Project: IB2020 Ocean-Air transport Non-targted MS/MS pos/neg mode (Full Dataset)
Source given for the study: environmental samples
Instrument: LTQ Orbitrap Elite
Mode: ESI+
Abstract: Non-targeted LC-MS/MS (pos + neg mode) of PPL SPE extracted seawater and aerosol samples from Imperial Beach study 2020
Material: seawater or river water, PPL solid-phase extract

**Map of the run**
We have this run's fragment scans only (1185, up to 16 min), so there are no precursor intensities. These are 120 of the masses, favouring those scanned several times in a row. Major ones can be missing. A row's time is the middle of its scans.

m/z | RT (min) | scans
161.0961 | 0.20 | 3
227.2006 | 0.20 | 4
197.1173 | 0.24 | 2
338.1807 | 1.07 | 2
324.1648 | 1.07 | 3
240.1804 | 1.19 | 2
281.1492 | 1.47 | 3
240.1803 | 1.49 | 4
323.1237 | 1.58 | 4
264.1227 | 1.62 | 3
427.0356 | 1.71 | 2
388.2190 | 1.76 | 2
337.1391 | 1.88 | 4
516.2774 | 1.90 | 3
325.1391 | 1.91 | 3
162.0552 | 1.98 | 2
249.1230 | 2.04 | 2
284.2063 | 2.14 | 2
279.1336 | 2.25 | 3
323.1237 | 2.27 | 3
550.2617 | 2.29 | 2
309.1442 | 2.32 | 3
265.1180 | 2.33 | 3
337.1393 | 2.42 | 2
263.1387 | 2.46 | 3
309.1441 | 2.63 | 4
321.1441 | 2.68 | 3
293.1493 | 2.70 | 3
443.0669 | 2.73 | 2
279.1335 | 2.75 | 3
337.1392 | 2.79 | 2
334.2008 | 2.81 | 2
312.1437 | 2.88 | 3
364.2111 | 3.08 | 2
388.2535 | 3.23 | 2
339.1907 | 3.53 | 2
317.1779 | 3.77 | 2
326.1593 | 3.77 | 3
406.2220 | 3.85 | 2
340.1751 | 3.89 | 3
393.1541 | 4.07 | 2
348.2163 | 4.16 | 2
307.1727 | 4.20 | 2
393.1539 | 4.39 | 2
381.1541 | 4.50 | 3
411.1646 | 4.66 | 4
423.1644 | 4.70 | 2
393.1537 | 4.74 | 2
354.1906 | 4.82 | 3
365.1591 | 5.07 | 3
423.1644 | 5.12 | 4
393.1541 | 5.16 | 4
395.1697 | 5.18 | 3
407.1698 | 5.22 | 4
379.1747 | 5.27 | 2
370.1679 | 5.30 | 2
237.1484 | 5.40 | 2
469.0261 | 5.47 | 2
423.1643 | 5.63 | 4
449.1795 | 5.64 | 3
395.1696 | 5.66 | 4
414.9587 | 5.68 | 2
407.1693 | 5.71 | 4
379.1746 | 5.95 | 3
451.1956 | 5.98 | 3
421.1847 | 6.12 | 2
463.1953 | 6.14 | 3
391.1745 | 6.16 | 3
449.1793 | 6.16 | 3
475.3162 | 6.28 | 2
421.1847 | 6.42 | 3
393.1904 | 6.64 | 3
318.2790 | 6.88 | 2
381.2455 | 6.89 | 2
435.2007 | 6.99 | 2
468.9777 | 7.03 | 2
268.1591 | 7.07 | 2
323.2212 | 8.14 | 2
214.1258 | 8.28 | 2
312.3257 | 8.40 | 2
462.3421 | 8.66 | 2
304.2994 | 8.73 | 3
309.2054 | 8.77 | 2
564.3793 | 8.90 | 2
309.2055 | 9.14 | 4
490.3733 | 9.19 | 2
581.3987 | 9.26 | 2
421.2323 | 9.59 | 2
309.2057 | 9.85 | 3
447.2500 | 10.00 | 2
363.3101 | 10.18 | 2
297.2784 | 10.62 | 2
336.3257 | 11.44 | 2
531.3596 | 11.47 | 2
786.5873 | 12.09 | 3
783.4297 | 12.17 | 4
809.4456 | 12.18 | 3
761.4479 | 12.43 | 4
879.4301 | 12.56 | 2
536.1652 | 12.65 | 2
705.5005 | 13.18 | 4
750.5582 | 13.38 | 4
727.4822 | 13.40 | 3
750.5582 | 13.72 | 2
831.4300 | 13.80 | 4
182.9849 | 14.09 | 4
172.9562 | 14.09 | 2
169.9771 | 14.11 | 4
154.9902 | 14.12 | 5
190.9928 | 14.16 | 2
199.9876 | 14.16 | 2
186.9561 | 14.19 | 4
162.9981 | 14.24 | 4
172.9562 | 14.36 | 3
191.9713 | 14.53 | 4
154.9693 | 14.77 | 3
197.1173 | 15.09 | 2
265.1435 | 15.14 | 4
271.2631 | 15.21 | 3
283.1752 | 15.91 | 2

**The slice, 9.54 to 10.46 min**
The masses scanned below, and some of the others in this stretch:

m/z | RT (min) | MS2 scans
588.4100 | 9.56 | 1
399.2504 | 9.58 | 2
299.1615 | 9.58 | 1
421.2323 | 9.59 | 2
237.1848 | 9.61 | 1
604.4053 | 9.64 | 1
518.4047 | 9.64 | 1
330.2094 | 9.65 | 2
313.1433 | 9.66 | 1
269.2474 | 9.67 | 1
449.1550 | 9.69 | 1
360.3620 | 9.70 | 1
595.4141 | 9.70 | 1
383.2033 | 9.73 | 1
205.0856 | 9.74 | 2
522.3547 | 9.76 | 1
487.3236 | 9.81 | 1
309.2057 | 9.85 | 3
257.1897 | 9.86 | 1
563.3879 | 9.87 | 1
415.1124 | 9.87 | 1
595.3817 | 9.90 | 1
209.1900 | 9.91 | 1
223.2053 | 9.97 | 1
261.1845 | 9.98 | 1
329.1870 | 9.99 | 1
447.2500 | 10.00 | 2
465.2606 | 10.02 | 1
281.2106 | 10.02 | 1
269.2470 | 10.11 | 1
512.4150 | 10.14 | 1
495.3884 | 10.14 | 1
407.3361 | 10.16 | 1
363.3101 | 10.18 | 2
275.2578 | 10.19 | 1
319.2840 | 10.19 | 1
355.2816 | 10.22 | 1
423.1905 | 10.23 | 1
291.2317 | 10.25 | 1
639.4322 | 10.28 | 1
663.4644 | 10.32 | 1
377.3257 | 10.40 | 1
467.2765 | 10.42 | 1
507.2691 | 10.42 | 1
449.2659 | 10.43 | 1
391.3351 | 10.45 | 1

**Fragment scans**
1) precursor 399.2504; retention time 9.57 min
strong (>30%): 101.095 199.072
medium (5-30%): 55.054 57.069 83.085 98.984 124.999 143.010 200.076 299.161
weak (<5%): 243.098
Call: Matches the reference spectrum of Tri(butoxyethyl)phosphate. Formula C18H39O7P, ion [M+H]+, structure C(CC)COCCOP(=O)(OCCOCCCC)OCCOCCCC. (Organic acids and derivatives > Organic phosphoric acids and derivatives).
Assigned peaks:
299.161: C12H28O6P+
243.098: C8H20O6P+
199.072: C6H16O5P+
143.010: C2H8O5P+
124.999: C2H6O4P+
101.095: C6H13O+
98.984: H4O4P+
83.085: C6H11+
57.069: C4H9+

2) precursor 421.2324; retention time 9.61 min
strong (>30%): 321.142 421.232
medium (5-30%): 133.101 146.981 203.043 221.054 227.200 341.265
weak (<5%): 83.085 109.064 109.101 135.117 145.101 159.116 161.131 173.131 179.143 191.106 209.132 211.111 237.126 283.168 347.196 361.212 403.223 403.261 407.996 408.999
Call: Elutes with scan 1, and the two masses fit one molecule, C18H39O7P, as [M+H]+ there and [M+Na]+ here. [M+Na]+ of C18H39O7P: Tri(butoxyethyl)phosphate, CCCCOCCOP(=O)(OCCOCCCC)OCCOCCCC, or an isomer much like it. (p = 0.92). Likely class: Organic phosphoric acids and derivatives.
Assigned peaks:
421.232: C18H39NaO7P+ (precursor)
361.212: C18H34O5P+
347.196: C17H32O5P+
341.265: C18H38NaO4+
321.142: C12H27NaO6P+
227.200: C14H27O2+
221.054: C6H15NaO5P+
209.132: C16H17+
203.043: C6H13NaO4P+
191.106: C12H15O2+
179.143: C12H19O+
173.131: C13H17+
161.131: C12H17+
159.116: C12H15+
146.981: C2H5NaO4P+
145.101: C11H13+
135.117: C10H15+
133.101: C10H13+
109.101: C8H13+
109.064: C7H9O+
83.085: C6H11+
Candidates for C18H39O7P [M+Na]+, with the chance of each:
Tri(butoxyethyl)phosphate, CCCCOCCOP(=O)(OCCOCCCC)OCCOCCCC, p=44%
tris(6-hydroxyhexyl) phosphate, O=P(OCCCCCCO)(OCCCCCCO)OCCCCCCO, p=18%
tris[2-(2-methylpropoxy)ethyl] phosphate, CC(C)COCCOP(=O)(OCCOCC(C)C)OCCOCC(C)C, p=6%
not listed, p=32%

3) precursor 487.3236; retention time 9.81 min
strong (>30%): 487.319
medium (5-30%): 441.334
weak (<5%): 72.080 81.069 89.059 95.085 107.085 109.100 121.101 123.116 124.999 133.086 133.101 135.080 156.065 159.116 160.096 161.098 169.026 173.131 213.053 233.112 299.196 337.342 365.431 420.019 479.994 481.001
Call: Best ion formula, uncertain: C24H48NaO8+. This ion alone may not settle the call.

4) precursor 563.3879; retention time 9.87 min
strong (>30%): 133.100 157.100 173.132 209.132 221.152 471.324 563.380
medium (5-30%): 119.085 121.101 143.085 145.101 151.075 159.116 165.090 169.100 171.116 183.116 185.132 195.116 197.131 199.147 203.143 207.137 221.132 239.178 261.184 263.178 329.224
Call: Likely formula C40H50O2 ([M+H]+, ion C40H51O2+). (p = 0.79). Likely class: Prenol lipids.
Assigned peaks:
563.380: C40H51O2+ (precursor)
471.324: C33H43O2+
329.224: C25H29+
263.178: C20H23+
261.184: C17H25O2+
239.178: C18H23+
221.152: C14H21O2+
221.132: C17H17+
209.132: C16H17+
207.137: C13H19O2+
203.143: C14H19O+
199.147: C15H19+
197.131: C15H17+
195.116: C15H15+
185.132: C14H17+
183.116: C14H15+
173.132: C13H17+
171.116: C13H15+
169.100: C13H13+
165.090: C10H13O2+
159.116: C12H15+
157.100: C12H13+
151.075: C9H11O2+
145.101: C11H13+
143.085: C11H11+
133.100: C10H13+
121.101: C9H13+
119.085: C9H11+

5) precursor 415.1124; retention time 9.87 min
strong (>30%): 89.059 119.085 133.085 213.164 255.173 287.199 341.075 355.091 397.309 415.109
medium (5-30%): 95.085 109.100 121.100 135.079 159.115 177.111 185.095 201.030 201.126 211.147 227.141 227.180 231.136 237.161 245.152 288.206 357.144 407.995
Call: Neutral losses: C2H4O2 to 355.091. Fragments with one fitting formula: 135.079 C9H11O+, 133.085 C6H13O3+, 119.085 C9H11+, 109.100 C8H13+, 95.085 C7H11+, 89.059 C4H9O2+.

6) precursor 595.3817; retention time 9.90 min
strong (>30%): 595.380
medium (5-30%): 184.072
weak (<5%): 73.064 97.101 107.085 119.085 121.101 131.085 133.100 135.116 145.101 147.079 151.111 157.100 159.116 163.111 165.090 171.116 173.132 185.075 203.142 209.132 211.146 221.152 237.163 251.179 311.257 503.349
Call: Fragments with one fitting formula: 171.116 C13H15+, 165.090 C10H13O2+, 163.111 C11H15O+, 159.116 C12H15+, 157.100 C12H13+, 151.111 C10H15O+, 147.079 C10H11O+, 135.116 C10H15+, 133.100 C10H13+, 131.085 C10H11+, 121.101 C9H13+, 119.085 C9H11+, 107.085 C8H11+, 97.101 C7H13+, 73.064 C4H9O+.

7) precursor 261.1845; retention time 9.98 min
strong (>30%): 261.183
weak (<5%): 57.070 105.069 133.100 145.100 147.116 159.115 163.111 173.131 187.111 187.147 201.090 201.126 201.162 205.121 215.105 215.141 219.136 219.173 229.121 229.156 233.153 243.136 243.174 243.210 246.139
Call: Likely formula C17H24O2 ([M+H]+, ion C17H25O2+). (p = 0.73).
Assigned peaks:
261.183: C17H25O2+ (precursor)
243.174: C17H23O+
233.153: C15H21O2+
219.173: C15H23O+
219.136: C14H19O2+
215.141: C15H19O+
205.121: C13H17O2+
201.162: C15H21+
201.126: C14H17O+
187.147: C14H19+
187.111: C13H15O+
173.131: C13H17+
163.111: C11H15O+
159.115: C12H15+
147.116: C11H15+
145.100: C11H13+
133.100: C10H13+
105.069: C8H9+
57.070: C4H9+

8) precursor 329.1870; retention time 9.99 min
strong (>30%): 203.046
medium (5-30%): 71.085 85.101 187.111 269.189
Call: Ranked ion formulas (unconfirmed): C17H30O4P+ 0.25; C22H26NaO+ 0.12. Fragments with one fitting formula: 85.101 C6H13+, 71.085 C5H11+.

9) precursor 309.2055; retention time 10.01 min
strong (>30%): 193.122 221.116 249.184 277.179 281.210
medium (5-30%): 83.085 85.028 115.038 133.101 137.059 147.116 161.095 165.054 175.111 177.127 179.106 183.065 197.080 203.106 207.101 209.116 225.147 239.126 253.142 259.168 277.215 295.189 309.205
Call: Likely formula C18H28O4 ([M+H]+, ion C18H29O4+). (p = 0.75).
Assigned peaks:
309.205: C18H29O4+ (precursor)
295.189: C17H27O4+
281.210: C17H29O3+
277.179: C17H25O3+
259.168: C17H23O2+
253.142: C14H21O4+
249.184: C16H25O2+
239.126: C13H19O4+
225.147: C13H21O3+
221.116: C13H17O3+
209.116: C12H17O3+
207.101: C12H15O3+
197.080: C10H13O4+
193.122: C12H17O2+
183.065: C9H11O4+
179.106: C11H15O2+
177.127: C12H17O+
175.111: C12H15O+
165.054: C9H9O3+
161.095: C11H13O+
147.116: C11H15+
137.059: C8H9O2+
133.101: C10H13+
115.038: C5H7O3+
85.028: C4H5O2+
83.085: C6H11+

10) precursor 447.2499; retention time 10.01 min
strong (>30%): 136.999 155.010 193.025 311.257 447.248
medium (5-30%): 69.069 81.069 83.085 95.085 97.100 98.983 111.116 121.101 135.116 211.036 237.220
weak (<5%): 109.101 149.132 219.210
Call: Best ion formula, uncertain: C22H40O7P+. A better scan would help confirm this. (p = 0.76).
Assigned peaks:
447.248: C22H40O7P+ (precursor)
311.257: C19H35O3+
237.220: C16H29O+
219.210: C16H27+
211.036: C6H12O6P+
193.025: C6H10O5P+
155.010: C3H8O5P+
149.132: C11H17+
136.999: C3H6O4P+
135.116: C10H15+
121.101: C9H13+
111.116: C8H15+
109.101: C8H13+
98.983: H4O4P+
97.100: C7H13+
95.085: C7H11+
83.085: C6H11+
81.069: C6H9+
69.069: C5H9+

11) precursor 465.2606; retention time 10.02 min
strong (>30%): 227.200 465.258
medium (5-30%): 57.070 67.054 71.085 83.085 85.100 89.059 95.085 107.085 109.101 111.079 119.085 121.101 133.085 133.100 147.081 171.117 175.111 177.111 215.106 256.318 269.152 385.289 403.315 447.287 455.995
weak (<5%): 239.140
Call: Best ion formula, uncertain: C22H42O8P+. This ion alone may not settle the call. (p = 0.75).
Assigned peaks:
465.258: C22H42O8P+ (precursor)
239.140: C10H24O4P+
227.200: C14H27O2+
215.106: C14H15O2+
177.111: C8H17O4+
175.111: C12H15O+
171.117: C13H15+
133.100: C10H13+
133.085: C6H13O3+
121.101: C9H13+
119.085: C9H11+
111.079: C7H11O+
109.101: C8H13+
107.085: C8H11+
95.085: C7H11+
89.059: C4H9O2+
85.100: C6H13+
83.085: C6H11+
71.085: C5H11+
67.054: C5H7+
57.070: C4H9+

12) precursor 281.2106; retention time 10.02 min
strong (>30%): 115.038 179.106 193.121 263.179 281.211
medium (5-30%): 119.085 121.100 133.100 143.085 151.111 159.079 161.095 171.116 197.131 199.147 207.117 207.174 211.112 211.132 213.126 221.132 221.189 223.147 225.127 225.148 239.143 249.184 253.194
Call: Best ion formula, uncertain: C17H29O3+. (p = 0.72).
Assigned peaks:
281.211: C17H29O3+ (precursor)
249.184: C16H25O2+
225.148: C13H21O3+
221.189: C15H25O+
211.132: C12H19O3+
207.174: C14H23O+
199.147: C15H19+
197.131: C15H17+
193.121: C12H17O2+
179.106: C11H15O2+
151.111: C10H15O+
143.085: C11H11+
133.100: C10H13+
121.100: C9H13+
119.085: C9H11+
115.038: C5H7O3+

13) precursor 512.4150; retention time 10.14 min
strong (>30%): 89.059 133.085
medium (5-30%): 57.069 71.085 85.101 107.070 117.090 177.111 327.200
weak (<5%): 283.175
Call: [M+NH4]+ of C26H54O8; a weak lead is Dodecylheptaglycol, CCCCCCCCCCCCOCCOCCOCCOCCOCCOCCOCCO or something close to it. (p = 0.69). Likely class: Organooxygen compounds.
Assigned peaks:
327.200: C14H31O8+
177.111: C8H17O4+
133.085: C6H13O3+
117.090: C6H13O2+
107.070: C4H11O3+
89.059: C4H9O2+
85.101: C6H13+
71.085: C5H11+
57.069: C4H9+

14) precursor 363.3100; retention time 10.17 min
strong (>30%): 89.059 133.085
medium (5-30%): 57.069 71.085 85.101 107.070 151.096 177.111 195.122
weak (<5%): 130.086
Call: [M+H]+ of C20H42O5; a weak lead is 3,6,9,12-Tetraoxatetracosan-1-ol, CCCCCCCCCCCCOCCOCCOCCOCCO or something close to it. (p = 0.66). Likely class: Organooxygen compounds.
Assigned peaks:
195.122: C8H19O5+
151.096: C6H15O4+
107.070: C4H11O3+
85.101: C6H13+
71.085: C5H11+
57.069: C4H9+

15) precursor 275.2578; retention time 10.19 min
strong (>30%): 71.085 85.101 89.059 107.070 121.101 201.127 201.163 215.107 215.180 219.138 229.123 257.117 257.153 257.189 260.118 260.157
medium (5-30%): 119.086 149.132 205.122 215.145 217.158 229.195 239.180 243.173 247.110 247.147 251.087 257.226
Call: Likely formula C16H34O3 ([M+H]+, ion C16H35O3+).

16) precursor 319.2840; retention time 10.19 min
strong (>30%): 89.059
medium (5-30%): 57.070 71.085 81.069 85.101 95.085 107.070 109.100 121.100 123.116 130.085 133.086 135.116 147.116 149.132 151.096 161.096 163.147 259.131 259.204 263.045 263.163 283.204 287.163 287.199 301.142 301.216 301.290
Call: [M+H]+ of C18H38O4; a weak lead is Triethylene Glycol Monododecyl Ether, CCCCCCCCCCCCOCCOCCOCCO or something close to it. (p = 0.58). Likely class: Organooxygen compounds.
Assigned peaks:
163.147: C12H19+
151.096: C6H15O4+
149.132: C11H17+
147.116: C11H15+
135.116: C10H15+
123.116: C9H15+
121.100: C9H13+
109.100: C8H13+
107.070: C4H11O3+
95.085: C7H11+
85.101: C6H13+
81.069: C6H9+
71.085: C5H11+
57.070: C4H9+
Candidates for C18H38O4 [M+H]+, with the chance of each:
Triethylene Glycol Monododecyl Ether, CCCCCCCCCCCCOCCOCCOCCO, p=21%
2-[2-[2-(5-methylundecoxy)ethoxy]ethoxy]ethanol, CCCCCCC(C)CCCCOCCOCCOCCO, p=9%
2-[2-[2-(8-ethyldecoxy)ethoxy]ethoxy]ethanol, CCC(CC)CCCCCCCOCCOCCOCCO, p=4%
2-[2-[2-(2-methylundecoxy)ethoxy]ethoxy]ethanol, CCCCCCCCCC(C)COCCOCCOCCO, p=3%
2-[2-[2-(9-methylundecoxy)ethoxy]ethoxy]ethanol, CCC(C)CCCCCCCCOCCOCCOCCO, p=3%
not listed, p=60%

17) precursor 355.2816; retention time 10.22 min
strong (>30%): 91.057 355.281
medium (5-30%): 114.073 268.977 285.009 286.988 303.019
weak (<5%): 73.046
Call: Ion formula C19H40NaO4+; adduct and structure open. This ion alone may not settle the call.

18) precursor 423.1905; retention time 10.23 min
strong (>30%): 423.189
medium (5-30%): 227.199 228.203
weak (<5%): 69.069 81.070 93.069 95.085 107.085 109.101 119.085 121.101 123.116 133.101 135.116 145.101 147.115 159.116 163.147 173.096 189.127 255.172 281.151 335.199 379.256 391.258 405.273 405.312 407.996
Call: Fragments with one fitting formula: 163.147 C12H19+, 159.116 C12H15+, 145.101 C11H13+, 135.116 C10H15+, 133.101 C10H13+, 121.101 C9H13+, 119.085 C9H11+, 109.101 C8H13+, 107.085 C8H11+, 95.085 C7H11+, 93.069 C7H9+, 81.070 C6H9+, 69.069 C5H9+.

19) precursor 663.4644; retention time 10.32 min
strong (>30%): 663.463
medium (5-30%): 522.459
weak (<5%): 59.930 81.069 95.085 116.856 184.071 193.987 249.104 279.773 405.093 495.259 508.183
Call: Likely formula C33H68O11 ([M+Na]+, ion C33H68NaO11+). (p = 0.73). Likely class: Organooxygen compounds. This ion alone may not settle the call.
Assigned peaks:
663.463: C33H68NaO11+ (precursor)
95.085: C7H11+
81.069: C6H9+

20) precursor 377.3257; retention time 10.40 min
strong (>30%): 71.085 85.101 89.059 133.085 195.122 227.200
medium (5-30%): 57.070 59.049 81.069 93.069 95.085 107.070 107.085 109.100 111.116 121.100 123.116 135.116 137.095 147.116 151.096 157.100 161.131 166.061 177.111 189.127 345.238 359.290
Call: [M+H]+ of C21H44O5; a weak lead is 2-[2-[2-(2-tridecoxyethoxy)ethoxy]ethoxy]ethanol, CCCCCCCCCCCCCOCCOCCOCCOCCO or something close to it. (p = 0.58). Likely class: Organooxygen compounds.
Assigned peaks:
195.122: C8H19O5+
151.096: C6H15O4+
147.116: C11H15+
137.095: C9H13O+
135.116: C10H15+
123.116: C9H15+
121.100: C9H13+
111.116: C8H15+
109.100: C8H13+
107.085: C8H11+
107.070: C4H11O3+
95.085: C7H11+
93.069: C7H9+
85.101: C6H13+
81.069: C6H9+
71.085: C5H11+
59.049: C3H7O+
57.070: C4H9+

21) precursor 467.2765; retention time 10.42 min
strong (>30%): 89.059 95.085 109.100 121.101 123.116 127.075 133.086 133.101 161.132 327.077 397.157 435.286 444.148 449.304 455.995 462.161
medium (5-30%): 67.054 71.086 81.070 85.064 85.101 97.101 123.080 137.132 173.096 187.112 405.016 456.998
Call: Best ion formula, uncertain: C22H44O8P+. The call may need more than this one scan. (p = 0.67).
Assigned peaks:
173.096: C12H13O+
161.132: C12H17+
137.132: C10H17+
133.101: C10H13+
133.086: C6H13O3+
127.075: C7H11O2+
123.116: C9H15+
123.080: C8H11O+
121.101: C9H13+
109.100: C8H13+
97.101: C7H13+
95.085: C7H11+
89.059: C4H9O2+
85.101: C6H13+
85.064: C5H9O+
81.070: C6H9+
71.086: C5H11+
67.054: C5H7+

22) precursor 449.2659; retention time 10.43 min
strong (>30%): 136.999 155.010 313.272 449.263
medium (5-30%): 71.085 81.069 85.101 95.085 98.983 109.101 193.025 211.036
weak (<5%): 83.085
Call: Ranked ion formulas (unconfirmed): C22H42O7P+ 0.36. Fragments with one fitting formula: 109.101 C8H13+, 95.085 C7H11+, 85.101 C6H13+, 81.069 C6H9+, 71.085 C5H11+.

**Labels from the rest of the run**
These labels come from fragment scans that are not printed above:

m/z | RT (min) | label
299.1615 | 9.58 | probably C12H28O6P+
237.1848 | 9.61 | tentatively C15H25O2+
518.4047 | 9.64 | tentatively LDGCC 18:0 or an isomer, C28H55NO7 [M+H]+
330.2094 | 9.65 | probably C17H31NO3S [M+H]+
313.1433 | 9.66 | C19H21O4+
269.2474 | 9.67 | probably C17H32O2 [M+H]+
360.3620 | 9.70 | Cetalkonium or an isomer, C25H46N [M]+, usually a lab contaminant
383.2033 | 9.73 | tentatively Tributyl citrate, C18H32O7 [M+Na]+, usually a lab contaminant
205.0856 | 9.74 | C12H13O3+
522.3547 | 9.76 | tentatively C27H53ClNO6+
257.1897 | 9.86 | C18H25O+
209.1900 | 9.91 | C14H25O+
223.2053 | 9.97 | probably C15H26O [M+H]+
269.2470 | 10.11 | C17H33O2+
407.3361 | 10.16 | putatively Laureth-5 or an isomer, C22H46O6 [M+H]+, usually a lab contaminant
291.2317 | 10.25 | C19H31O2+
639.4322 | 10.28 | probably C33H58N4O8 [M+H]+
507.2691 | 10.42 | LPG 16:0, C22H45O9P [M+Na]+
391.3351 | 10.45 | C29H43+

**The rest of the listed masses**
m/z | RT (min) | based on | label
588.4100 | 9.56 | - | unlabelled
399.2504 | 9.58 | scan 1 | putatively Tri(butoxyethyl)phosphate, C18H39O7P [M+H]+, usually a lab contaminant
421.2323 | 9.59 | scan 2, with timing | probably [M+Na]+ of the molecule that gives 399.2504 (putatively Tri(butoxyethyl)phosphate), usually a lab contaminant
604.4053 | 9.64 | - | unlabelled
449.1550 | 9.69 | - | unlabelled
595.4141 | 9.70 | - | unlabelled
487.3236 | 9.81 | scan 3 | tentatively C24H48NaO8+
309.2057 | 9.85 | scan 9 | probably C18H28O4 [M+H]+
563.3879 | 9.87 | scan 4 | probably C40H50O2 [M+H]+
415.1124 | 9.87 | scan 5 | unlabelled
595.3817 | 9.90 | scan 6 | unlabelled
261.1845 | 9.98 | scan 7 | probably C17H24O2 [M+H]+
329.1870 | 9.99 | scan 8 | unlabelled
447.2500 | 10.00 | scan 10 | tentatively C22H40O7P+
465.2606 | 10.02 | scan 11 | tentatively C22H42O8P+
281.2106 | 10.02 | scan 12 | tentatively C17H29O3+
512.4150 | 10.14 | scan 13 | tentatively Dodecylheptaglycol or an isomer, C26H54O8 [M+NH4]+, usually a lab contaminant
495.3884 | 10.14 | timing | probably [M+H]+ of the molecule that gives 512.4150 (tentatively Dodecylheptaglycol or an isomer), usually a lab contaminant
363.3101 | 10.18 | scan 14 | tentatively 3,6,9,12-Tetraoxatetracosan-1-ol or an isomer, C20H42O5 [M+H]+, usually a lab contaminant
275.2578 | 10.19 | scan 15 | probably C16H34O3 [M+H]+
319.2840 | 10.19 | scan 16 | tentatively Triethylene Glycol Monododecyl Ether or an isomer, C18H38O4 [M+H]+, usually a lab contaminant
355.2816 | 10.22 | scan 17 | probably C19H40NaO4+
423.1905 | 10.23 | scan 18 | unlabelled
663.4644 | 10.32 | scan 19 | probably C33H68O11 [M+Na]+
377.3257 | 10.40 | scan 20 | tentatively 2-[2-[2-(2-tridecoxyethoxy)ethoxy]ethoxy]ethanol or an isomer, C21H44O5 [M+H]+, usually a lab contaminant
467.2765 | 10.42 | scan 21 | tentatively C22H44O8P+
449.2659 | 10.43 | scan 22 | unlabelled

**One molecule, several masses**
- At 9.58 min, 2 masses probably come from one molecule, putatively Tri(butoxyethyl)phosphate (C18H39O7P), usually a lab contaminant: 399.2504 [M+H]+ and 421.2323 [M+Na]+.
- At 10.14 min, 2 masses probably come from one molecule, tentatively Dodecylheptaglycol or an isomer (C26H54O8), usually a lab contaminant: 512.4150 [M+NH4]+ and 495.3884 [M+H]+.